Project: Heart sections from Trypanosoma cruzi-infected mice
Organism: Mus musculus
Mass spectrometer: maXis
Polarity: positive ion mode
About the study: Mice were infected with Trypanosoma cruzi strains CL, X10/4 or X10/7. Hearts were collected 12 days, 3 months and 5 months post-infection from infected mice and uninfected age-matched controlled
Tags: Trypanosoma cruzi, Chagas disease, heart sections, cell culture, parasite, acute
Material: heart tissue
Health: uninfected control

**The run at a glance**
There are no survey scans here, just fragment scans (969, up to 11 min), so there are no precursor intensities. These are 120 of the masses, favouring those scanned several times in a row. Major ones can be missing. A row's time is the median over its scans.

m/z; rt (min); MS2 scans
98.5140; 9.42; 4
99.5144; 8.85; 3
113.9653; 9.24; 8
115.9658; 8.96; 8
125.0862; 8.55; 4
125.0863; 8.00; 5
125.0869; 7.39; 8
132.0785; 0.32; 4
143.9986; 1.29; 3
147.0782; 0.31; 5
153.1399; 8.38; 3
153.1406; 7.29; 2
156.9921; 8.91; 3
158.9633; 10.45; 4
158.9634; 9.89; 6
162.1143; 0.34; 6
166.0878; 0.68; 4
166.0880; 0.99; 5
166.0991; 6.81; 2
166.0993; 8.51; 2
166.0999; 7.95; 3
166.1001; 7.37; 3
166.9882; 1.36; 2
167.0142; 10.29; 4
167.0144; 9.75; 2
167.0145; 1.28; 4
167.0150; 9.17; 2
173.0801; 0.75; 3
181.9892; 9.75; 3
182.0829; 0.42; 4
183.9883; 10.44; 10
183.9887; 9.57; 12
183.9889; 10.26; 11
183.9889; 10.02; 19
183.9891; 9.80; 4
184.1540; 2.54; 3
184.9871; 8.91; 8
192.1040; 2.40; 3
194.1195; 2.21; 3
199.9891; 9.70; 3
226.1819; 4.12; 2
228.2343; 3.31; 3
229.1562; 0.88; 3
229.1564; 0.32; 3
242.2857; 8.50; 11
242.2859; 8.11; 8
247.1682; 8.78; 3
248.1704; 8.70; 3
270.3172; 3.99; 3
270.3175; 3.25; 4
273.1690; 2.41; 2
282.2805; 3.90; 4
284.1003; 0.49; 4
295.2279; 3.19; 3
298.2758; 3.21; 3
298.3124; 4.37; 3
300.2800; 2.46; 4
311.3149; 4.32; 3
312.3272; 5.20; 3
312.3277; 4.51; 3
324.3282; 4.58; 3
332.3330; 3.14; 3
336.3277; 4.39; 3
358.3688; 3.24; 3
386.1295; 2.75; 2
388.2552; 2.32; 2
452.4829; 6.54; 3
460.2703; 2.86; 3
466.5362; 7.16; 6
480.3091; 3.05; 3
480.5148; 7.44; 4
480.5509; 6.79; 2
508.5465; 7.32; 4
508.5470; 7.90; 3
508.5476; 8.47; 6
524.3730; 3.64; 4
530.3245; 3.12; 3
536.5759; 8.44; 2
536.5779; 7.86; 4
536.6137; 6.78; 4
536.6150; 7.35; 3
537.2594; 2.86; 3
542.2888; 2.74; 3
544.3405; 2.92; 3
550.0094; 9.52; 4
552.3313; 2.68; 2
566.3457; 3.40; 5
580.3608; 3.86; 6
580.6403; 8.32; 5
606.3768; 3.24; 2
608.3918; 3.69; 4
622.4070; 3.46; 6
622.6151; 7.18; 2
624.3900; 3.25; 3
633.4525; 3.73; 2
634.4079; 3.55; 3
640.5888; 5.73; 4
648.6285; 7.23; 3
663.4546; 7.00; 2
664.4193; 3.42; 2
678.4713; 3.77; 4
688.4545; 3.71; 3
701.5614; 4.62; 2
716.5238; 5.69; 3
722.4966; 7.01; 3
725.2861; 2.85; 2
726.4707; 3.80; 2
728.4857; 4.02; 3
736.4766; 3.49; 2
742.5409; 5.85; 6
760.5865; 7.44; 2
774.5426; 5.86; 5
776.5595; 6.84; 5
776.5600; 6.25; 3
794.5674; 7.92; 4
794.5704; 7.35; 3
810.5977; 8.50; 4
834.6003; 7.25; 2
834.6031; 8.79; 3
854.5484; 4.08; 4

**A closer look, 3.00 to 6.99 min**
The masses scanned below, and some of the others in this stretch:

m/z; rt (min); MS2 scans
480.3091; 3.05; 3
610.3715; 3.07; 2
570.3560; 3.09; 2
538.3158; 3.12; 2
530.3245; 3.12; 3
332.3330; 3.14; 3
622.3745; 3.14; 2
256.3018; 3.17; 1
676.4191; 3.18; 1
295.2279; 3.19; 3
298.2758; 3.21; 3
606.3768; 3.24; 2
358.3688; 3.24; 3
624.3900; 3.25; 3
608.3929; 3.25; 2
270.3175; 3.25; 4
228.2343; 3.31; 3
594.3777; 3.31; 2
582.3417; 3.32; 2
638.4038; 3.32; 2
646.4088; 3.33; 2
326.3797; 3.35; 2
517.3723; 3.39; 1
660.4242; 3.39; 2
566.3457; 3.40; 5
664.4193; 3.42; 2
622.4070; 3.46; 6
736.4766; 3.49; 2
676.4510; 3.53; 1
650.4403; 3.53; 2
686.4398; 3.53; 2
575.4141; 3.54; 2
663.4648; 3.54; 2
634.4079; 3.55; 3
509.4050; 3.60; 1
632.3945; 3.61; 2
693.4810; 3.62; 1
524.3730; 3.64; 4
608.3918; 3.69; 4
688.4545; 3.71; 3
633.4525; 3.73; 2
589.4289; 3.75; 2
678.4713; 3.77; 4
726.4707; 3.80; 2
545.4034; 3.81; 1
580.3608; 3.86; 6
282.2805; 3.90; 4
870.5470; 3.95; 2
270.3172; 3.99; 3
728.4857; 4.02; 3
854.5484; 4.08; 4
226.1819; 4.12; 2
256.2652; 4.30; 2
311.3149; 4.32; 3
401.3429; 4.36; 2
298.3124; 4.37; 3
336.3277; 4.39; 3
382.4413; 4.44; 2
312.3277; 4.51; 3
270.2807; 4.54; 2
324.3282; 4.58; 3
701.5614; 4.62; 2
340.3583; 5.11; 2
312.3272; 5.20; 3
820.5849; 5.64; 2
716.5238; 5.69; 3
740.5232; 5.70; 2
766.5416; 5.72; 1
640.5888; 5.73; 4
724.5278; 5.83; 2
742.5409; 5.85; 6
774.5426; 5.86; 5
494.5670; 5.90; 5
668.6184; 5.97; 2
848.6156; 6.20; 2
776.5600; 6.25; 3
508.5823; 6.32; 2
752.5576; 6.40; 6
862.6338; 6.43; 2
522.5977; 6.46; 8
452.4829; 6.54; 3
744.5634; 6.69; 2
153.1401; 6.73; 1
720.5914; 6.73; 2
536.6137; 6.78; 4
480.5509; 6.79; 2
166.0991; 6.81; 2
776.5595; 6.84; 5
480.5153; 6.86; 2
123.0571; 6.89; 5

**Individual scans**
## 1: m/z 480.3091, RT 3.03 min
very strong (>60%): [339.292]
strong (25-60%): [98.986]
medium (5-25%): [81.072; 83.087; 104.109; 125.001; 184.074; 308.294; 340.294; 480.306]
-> The ion is C23H47NO7P+. Estimated probability 1.00.
Assigned peaks: 339.292: C21H39O3+ | 184.074: C5H15NO4P+ | 104.109: C5H14NO+ | 98.986: H4O4P+ | 83.087: C6H11+ | 81.072: C6H9+

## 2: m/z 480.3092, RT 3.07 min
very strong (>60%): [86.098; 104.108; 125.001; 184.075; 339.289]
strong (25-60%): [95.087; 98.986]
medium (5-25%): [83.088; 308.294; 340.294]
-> The ion is C23H47NO7P+. Estimated probability 1.00.
Assigned peaks: 184.075: C5H15NO4P+ | 104.108: C5H14NO+ | 98.986: H4O4P+ | 95.087: C7H11+ | 86.098: C5H12N+

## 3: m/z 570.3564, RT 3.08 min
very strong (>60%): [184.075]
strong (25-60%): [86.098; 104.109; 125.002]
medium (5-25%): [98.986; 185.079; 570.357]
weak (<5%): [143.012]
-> Level 3: LPC 22:5 | C30H52NO7P | [M+H]+.
Assigned peaks: 570.357: precursor | 184.075: C5H15NO4P+ | 143.012: C2H8O5P+ | 104.109: C5H14NO+ | 98.986: H4O4P+ | 86.098: C5H12N+

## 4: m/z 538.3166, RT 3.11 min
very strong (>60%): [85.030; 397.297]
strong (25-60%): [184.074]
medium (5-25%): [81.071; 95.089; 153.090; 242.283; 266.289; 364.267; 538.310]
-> The ion is C25H49NO9P+. Estimated probability 0.92.
Assigned peaks: 397.297: C23H41O5+ | 364.267: C18H39NO4P+ | 184.074: C5H15NO4P+ | 85.030: C4H5O2+ | 81.071: C6H9+

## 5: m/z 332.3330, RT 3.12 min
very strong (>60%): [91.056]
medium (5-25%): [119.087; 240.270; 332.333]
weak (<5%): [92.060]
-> Benzyl-dimethyl-tetradecylammonium, CCCCCCCCCCCCCC[N+](C)(C)Cc1ccccc1 or a close isomer (C23H42N, [M]+). Estimated probability 0.97. Class: Benzene and substituted derivatives.
Assigned peaks: 332.333: precursor | 240.270: C16H34N+ (loss of C7H8) | 119.087: C9H11+ | 91.056: C7H7+

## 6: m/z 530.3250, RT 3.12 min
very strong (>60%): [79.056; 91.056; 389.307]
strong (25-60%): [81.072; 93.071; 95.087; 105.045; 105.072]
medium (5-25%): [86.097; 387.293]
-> The ion is C27H49NO7P+. Estimated probability 0.99. Class: Glycerophospholipids.
Assigned peaks: 389.307: C25H41O3+ | 387.293: C25H39O3+ | 105.072: C8H9+ | 95.087: C7H11+ | 93.071: C7H9+ | 91.056: C7H7+ | 86.097: C5H12N+ | 81.072: C6H9+ | 79.056: C6H7+

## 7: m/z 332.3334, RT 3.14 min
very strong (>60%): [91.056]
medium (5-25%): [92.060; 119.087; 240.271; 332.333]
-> Benzyl-dimethyl-tetradecylammonium, CCCCCCCCCCCCCC[N+](C)(C)Cc1ccccc1 or a close isomer (C23H42N, [M]+). Estimated probability 0.96. Class: Benzene and substituted derivatives.
Assigned peaks: 240.271: C16H34N+ (loss of C7H8) | 119.087: C9H11+ | 91.056: C7H7+

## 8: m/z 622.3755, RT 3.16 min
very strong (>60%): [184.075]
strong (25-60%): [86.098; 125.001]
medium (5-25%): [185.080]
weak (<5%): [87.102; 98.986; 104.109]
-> The ion is C30H57NO10P+. Estimated probability 0.97.
Assigned peaks: 184.075: C5H15NO4P+ | 104.109: C5H14NO+ | 86.098: C5H12N+

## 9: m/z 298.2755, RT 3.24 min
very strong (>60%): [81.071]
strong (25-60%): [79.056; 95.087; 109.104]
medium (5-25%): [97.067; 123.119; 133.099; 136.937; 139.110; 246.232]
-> The ion is C18H36NO2+. Estimated probability 0.96.
Assigned peaks: 123.119: C9H15+ | 97.067: C6H9O+ | 95.087: C7H11+ | 81.071: C6H9+

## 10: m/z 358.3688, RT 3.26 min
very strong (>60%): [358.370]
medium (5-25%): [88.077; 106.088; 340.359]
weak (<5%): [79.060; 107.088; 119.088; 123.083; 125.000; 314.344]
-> Best ion formula, uncertain: C22H48NO2+. Estimated probability 0.80.
Assigned peaks: 358.370: precursor | 340.359: C22H46NO+ (loss of H2O) | 314.344: C20H44NO+ (loss of C2H4O) | 107.088: C8H11+ | 106.088: C4H12NO2+ | 88.077: C4H10NO+

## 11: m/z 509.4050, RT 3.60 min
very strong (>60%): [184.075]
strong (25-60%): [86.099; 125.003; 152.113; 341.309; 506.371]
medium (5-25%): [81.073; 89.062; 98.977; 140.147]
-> Low-mass fragments fit 86.099 C5H12N+.

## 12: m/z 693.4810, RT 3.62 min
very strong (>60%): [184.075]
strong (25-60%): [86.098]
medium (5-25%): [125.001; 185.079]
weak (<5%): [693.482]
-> Best ion formula, uncertain: C35H70N2O9P+. Another ion of the same compound would help confirm this. Estimated probability 0.86.
Assigned peaks: 693.482: precursor | 184.075: C5H15NO4P+ | 86.098: C5H12N+

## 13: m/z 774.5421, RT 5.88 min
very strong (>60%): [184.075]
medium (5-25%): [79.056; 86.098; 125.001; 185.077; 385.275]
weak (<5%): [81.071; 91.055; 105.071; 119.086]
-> The ion is C45H77NO7P+. This scan alone may not settle the call. Estimated probability 0.96.
Assigned peaks: 184.075: C5H15NO4P+ | 105.071: C8H9+ | 91.055: C7H7+ | 86.098: C5H12N+ | 81.071: C6H9+ | 79.056: C6H7+

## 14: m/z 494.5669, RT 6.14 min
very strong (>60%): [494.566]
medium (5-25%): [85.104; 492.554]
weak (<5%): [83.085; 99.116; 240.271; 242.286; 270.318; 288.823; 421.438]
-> Best ion formula, uncertain: C34H72N+.

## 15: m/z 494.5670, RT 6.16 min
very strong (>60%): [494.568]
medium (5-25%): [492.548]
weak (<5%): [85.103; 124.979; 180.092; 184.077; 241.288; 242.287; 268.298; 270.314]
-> Best ion formula, uncertain: C34H72N+. This scan alone may not settle the call.

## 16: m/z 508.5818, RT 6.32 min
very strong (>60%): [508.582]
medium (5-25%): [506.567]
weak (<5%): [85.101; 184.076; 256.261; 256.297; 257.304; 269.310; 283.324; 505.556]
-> Best ion formula, uncertain: C35H74N+.

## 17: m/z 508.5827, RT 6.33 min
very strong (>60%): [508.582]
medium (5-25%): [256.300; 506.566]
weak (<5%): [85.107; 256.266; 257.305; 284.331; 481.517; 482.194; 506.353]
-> Best ion formula, uncertain: C35H74N+.

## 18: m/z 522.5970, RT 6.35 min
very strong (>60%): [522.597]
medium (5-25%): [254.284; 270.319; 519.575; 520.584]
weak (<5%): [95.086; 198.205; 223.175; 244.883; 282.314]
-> Best ion formula, uncertain: C36H76N+.

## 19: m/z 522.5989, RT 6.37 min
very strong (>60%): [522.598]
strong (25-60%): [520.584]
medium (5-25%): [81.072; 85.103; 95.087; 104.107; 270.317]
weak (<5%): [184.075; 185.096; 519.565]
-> Best ion formula, uncertain: C36H76N+.

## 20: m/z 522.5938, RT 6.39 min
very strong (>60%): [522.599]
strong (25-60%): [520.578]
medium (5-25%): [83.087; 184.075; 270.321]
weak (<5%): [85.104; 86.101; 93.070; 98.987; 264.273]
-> Best ion formula, uncertain: C36H76N+. This scan alone may not settle the call.

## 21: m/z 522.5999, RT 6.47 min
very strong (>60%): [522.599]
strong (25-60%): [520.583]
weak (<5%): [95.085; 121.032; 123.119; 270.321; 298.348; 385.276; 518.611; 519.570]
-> The ion is C36H76N+. This scan alone may not settle the call.

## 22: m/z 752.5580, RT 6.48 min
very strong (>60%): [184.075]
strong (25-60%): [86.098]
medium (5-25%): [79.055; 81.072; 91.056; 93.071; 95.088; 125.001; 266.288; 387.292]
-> The ion is C43H79NO7P+. This scan alone may not settle the call. Estimated probability 0.96.
Assigned peaks: 387.292: C25H39O3+ | 266.288: C18H36N+ | 184.075: C5H15NO4P+ | 95.088: C7H11+ | 93.071: C7H9+ | 91.056: C7H7+ | 86.098: C5H12N+ | 81.072: C6H9+ | 79.055: C6H7+

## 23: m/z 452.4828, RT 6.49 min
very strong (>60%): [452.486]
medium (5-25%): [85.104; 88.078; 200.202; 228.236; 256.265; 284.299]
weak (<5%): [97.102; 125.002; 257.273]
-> Best ion formula, uncertain: C30H62NO+. Estimated probability 0.68.
Assigned peaks: 452.486: precursor | 284.299: C18H38NO+ | 256.265: C16H34NO+ | 228.236: C14H30NO+ | 200.202: C12H26NO+ | 97.102: C7H13+ | 88.078: C4H10NO+
Ranked candidates for C30H61NO [M+H]+: 0.20 N-tetradecylhexadecanamide, CCCCCCCCCCCCCCCC(=O)NCCCCCCCCCCCCCC | 0.15 N-hexadecyltetradecanamide, CCCCCCCCCCCCCCCCNC(=O)CCCCCCCCCCCCC | 0.14 N-dodecyloctadecanamide, CCCCCCCCCCCCCCCCCC(=O)NCCCCCCCCCCCC | 0.14 N-octadecyldodecanamide, CCCCCCCCCCCCCCCCCCNC(=O)CCCCCCCCCCC | 0.37 other

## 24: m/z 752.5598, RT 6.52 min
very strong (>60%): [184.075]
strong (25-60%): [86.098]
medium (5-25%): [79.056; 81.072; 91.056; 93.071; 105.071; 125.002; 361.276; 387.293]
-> Best ion formula, uncertain: C43H79NO7P+. This scan alone may not settle the call. Estimated probability 0.88.
Assigned peaks: 387.293: C25H39O3+ | 361.276: C23H37O3+ | 184.075: C5H15NO4P+ | 105.071: C8H9+ | 93.071: C7H9+ | 91.056: C7H7+ | 86.098: C5H12N+ | 79.056: C6H7+

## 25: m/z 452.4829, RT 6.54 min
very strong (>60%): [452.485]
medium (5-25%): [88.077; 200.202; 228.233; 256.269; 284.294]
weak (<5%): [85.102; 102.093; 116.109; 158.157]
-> Likely formula C30H61NO ([M+H]+, ion C30H62NO+). Estimated probability 0.75.
Assigned peaks: 452.485: precursor | 228.233: C14H30NO+ | 200.202: C12H26NO+ | 116.109: C6H14NO+ | 102.093: C5H12NO+ | 88.077: C4H10NO+ | 85.102: C6H13+
Ranked candidates for C30H61NO [M+H]+: 0.21 N-octadecyldodecanamide, CCCCCCCCCCCCCCCCCCNC(=O)CCCCCCCCCCC | 0.20 N-tetradecylhexadecanamide, CCCCCCCCCCCCCCCC(=O)NCCCCCCCCCCCCCC | 0.07 N-dodecyloctadecanamide, CCCCCCCCCCCCCCCCCC(=O)NCCCCCCCCCCCC | 0.05 N-hexadecyltetradecanamide, CCCCCCCCCCCCCCCCNC(=O)CCCCCCCCCCCCC | 0.47 other

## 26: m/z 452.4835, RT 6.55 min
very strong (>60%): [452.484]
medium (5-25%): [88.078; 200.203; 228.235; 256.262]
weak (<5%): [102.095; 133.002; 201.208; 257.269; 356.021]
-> Best ion formula, uncertain: C30H62NO+.

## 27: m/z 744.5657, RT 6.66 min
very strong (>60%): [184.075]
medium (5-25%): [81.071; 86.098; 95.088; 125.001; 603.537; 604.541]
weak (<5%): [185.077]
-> Low-mass fragments fit 95.088 C7H11+, 86.098 C5H12N+, 81.071 C6H9+.

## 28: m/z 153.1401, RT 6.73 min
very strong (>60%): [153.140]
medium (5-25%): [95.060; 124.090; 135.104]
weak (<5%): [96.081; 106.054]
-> Best ion formula, uncertain: C9H17N2+. This scan alone may not settle the call.

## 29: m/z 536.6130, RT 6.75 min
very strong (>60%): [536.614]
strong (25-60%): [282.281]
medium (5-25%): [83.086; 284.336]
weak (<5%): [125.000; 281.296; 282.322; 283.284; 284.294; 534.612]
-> Best ion formula, uncertain: C37H78N+. This scan alone may not settle the call.

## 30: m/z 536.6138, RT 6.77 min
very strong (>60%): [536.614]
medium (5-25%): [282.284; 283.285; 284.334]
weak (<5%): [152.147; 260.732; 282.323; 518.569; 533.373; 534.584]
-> Best ion formula, uncertain: C37H78N+. This scan alone may not settle the call.

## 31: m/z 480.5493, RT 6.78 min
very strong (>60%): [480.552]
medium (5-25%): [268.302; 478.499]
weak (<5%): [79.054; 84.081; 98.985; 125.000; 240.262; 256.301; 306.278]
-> Best ion formula, uncertain: C33H70N+. This scan alone may not settle the call.

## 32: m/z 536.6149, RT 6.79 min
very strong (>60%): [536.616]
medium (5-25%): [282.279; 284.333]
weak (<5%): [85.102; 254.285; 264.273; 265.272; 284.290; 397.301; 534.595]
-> Best ion formula, uncertain: C37H78N+. This scan alone may not settle the call.

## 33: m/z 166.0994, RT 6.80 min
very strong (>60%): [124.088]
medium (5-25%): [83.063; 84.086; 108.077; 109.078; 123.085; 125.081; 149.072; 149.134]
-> Best ion formula, uncertain: C8H12N3O+. This scan alone may not settle the call. Estimated probability 0.67.
Assigned peaks: 149.072: C8H9N2O+ (loss of NH3) | 124.088: C6H10N3+ (loss of C2H2O) | 109.078: C6H9N2+ (loss of C2H3NO)

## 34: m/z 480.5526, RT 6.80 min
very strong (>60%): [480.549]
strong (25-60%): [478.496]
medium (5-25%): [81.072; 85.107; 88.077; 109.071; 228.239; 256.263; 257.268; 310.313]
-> Low-mass fragments fit 88.077 C4H10NO+.

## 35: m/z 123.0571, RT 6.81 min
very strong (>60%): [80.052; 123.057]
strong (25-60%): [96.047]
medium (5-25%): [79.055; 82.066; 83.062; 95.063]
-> Neutral losses: HCN to 96.047, CO to 95.063, HNCO to 80.052. Low-mass fragments fit 96.047 C5H6NO+, 83.062 C4H7N2+, 80.052 C5H6N+.

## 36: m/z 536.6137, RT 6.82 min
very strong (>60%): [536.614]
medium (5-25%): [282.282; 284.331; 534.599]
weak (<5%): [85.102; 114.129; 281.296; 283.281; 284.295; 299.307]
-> Best ion formula, uncertain: C37H78N+.

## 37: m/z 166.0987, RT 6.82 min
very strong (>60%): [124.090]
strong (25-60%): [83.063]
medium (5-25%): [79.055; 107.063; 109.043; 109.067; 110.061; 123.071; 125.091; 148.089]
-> Best ion formula, uncertain: C8H12N3O+. This scan alone may not settle the call.

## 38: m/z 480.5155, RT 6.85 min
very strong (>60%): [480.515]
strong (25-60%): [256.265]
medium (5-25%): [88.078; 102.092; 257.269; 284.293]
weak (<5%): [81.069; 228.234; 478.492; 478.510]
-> Likely formula C32H65NO ([M+H]+, ion C32H66NO+). Estimated probability 0.93. Class: Fatty Acyls.
Assigned peaks: 256.265: C16H34NO+ | 228.234: C14H30NO+ | 102.092: C5H12NO+ | 88.078: C4H10NO+ | 81.069: C6H9+

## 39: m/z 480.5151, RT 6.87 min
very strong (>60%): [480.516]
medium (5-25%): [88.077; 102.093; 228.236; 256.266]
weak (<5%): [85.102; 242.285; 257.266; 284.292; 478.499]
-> Likely formula C32H65NO ([M+H]+, ion C32H66NO+). Estimated probability 0.97. Class: Fatty Acyls.
Assigned peaks: 480.516: precursor | 256.266: C16H34NO+ | 242.285: C16H36N+ | 228.236: C14H30NO+ | 102.093: C5H12NO+ | 88.077: C4H10NO+ | 85.102: C6H13+

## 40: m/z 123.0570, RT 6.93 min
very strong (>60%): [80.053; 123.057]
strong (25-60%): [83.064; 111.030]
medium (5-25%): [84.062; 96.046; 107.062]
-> Neutral losses: HNCO to 80.053. Low-mass fragments fit 96.046 C5H6NO+.

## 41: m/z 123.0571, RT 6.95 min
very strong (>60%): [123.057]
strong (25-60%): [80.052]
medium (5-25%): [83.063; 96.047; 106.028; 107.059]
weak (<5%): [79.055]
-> Neutral losses: HCN to 96.047, HNCO to 80.052. Low-mass fragments fit 83.063 C4H7N2+, 79.055 C6H7+.

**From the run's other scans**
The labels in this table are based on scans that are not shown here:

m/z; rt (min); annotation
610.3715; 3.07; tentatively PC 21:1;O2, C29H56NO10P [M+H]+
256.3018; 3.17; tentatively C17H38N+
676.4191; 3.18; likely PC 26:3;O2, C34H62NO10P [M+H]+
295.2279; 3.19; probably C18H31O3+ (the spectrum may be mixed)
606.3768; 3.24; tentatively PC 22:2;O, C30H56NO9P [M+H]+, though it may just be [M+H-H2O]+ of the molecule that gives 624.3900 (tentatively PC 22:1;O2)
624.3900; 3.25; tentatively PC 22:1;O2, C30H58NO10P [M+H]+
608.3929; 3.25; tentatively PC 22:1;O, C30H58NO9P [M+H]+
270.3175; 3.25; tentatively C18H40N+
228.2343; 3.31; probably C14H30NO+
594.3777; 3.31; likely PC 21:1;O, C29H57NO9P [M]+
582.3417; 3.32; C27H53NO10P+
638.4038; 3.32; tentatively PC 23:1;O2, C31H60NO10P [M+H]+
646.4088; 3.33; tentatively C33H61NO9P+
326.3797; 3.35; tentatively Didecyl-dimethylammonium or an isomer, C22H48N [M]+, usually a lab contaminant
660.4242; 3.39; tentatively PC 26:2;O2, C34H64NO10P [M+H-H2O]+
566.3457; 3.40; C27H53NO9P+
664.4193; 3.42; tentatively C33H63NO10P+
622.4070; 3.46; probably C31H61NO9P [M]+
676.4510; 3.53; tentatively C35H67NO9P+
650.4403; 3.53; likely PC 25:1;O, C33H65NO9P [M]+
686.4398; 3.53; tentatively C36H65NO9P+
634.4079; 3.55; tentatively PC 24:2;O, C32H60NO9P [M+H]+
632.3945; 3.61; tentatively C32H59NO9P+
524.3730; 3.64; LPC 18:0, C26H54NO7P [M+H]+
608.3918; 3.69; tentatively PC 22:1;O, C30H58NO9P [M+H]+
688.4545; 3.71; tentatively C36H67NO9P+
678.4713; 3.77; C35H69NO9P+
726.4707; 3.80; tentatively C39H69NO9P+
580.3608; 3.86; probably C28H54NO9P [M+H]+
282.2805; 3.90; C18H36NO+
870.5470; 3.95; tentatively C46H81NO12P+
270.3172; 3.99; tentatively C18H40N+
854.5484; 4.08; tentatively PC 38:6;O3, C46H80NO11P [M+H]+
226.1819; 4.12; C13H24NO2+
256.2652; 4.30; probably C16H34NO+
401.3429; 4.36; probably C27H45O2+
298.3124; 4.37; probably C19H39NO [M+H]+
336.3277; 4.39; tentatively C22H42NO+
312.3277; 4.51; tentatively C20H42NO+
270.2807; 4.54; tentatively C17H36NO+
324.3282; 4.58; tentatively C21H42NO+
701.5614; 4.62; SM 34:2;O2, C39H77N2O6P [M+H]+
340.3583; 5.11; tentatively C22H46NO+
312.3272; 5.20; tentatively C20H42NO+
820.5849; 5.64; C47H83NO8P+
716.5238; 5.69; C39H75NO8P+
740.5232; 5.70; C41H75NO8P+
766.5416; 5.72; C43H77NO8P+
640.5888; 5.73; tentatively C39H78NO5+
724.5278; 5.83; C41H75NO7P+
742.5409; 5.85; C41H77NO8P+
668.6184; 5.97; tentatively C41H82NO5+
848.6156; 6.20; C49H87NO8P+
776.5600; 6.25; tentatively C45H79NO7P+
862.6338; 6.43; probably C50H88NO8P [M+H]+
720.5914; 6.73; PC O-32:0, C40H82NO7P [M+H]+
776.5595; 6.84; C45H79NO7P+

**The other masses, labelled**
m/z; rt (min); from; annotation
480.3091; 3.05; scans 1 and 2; C23H47NO7P+
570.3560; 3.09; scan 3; LPC 22:5, C30H52NO7P [M+H]+
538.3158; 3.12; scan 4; C25H49NO9P+
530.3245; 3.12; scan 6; C27H49NO7P+
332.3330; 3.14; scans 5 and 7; Benzyl-dimethyl-tetradecylammonium or an isomer, C23H42N [M]+, usually a lab contaminant
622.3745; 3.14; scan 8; C30H57NO10P+
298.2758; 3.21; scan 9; C18H36NO2+
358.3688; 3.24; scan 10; tentatively C22H48NO2+
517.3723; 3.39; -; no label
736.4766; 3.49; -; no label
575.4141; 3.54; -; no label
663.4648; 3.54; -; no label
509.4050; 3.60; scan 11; no label
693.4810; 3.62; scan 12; tentatively C35H70N2O9P+
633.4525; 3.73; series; likely an ethoxylated polymer, one of a series with steps of C2H4O
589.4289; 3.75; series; likely an ethoxylated polymer, one of a series with steps of C2H4O
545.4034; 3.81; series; likely an ethoxylated polymer, one of a series with steps of C2H4O
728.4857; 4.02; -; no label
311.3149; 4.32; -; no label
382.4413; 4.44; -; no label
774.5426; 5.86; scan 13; probably C45H77NO7P+
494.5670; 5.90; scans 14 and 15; tentatively C34H72N+
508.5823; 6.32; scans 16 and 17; tentatively C35H74N+
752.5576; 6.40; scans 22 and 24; probably C43H79NO7P+
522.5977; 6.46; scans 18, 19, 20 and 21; tentatively C36H76N+
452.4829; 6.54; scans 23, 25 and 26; probably C30H61NO [M+H]+
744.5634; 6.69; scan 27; no label
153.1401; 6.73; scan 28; tentatively C9H17N2+
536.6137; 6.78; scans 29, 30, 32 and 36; tentatively C37H78N+
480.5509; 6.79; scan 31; tentatively C33H70N+
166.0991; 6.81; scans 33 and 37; tentatively C8H12N3O+
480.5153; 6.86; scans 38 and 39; probably C32H65NO [M+H]+
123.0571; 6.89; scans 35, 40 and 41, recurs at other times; no label (perhaps background, or a peak's tail)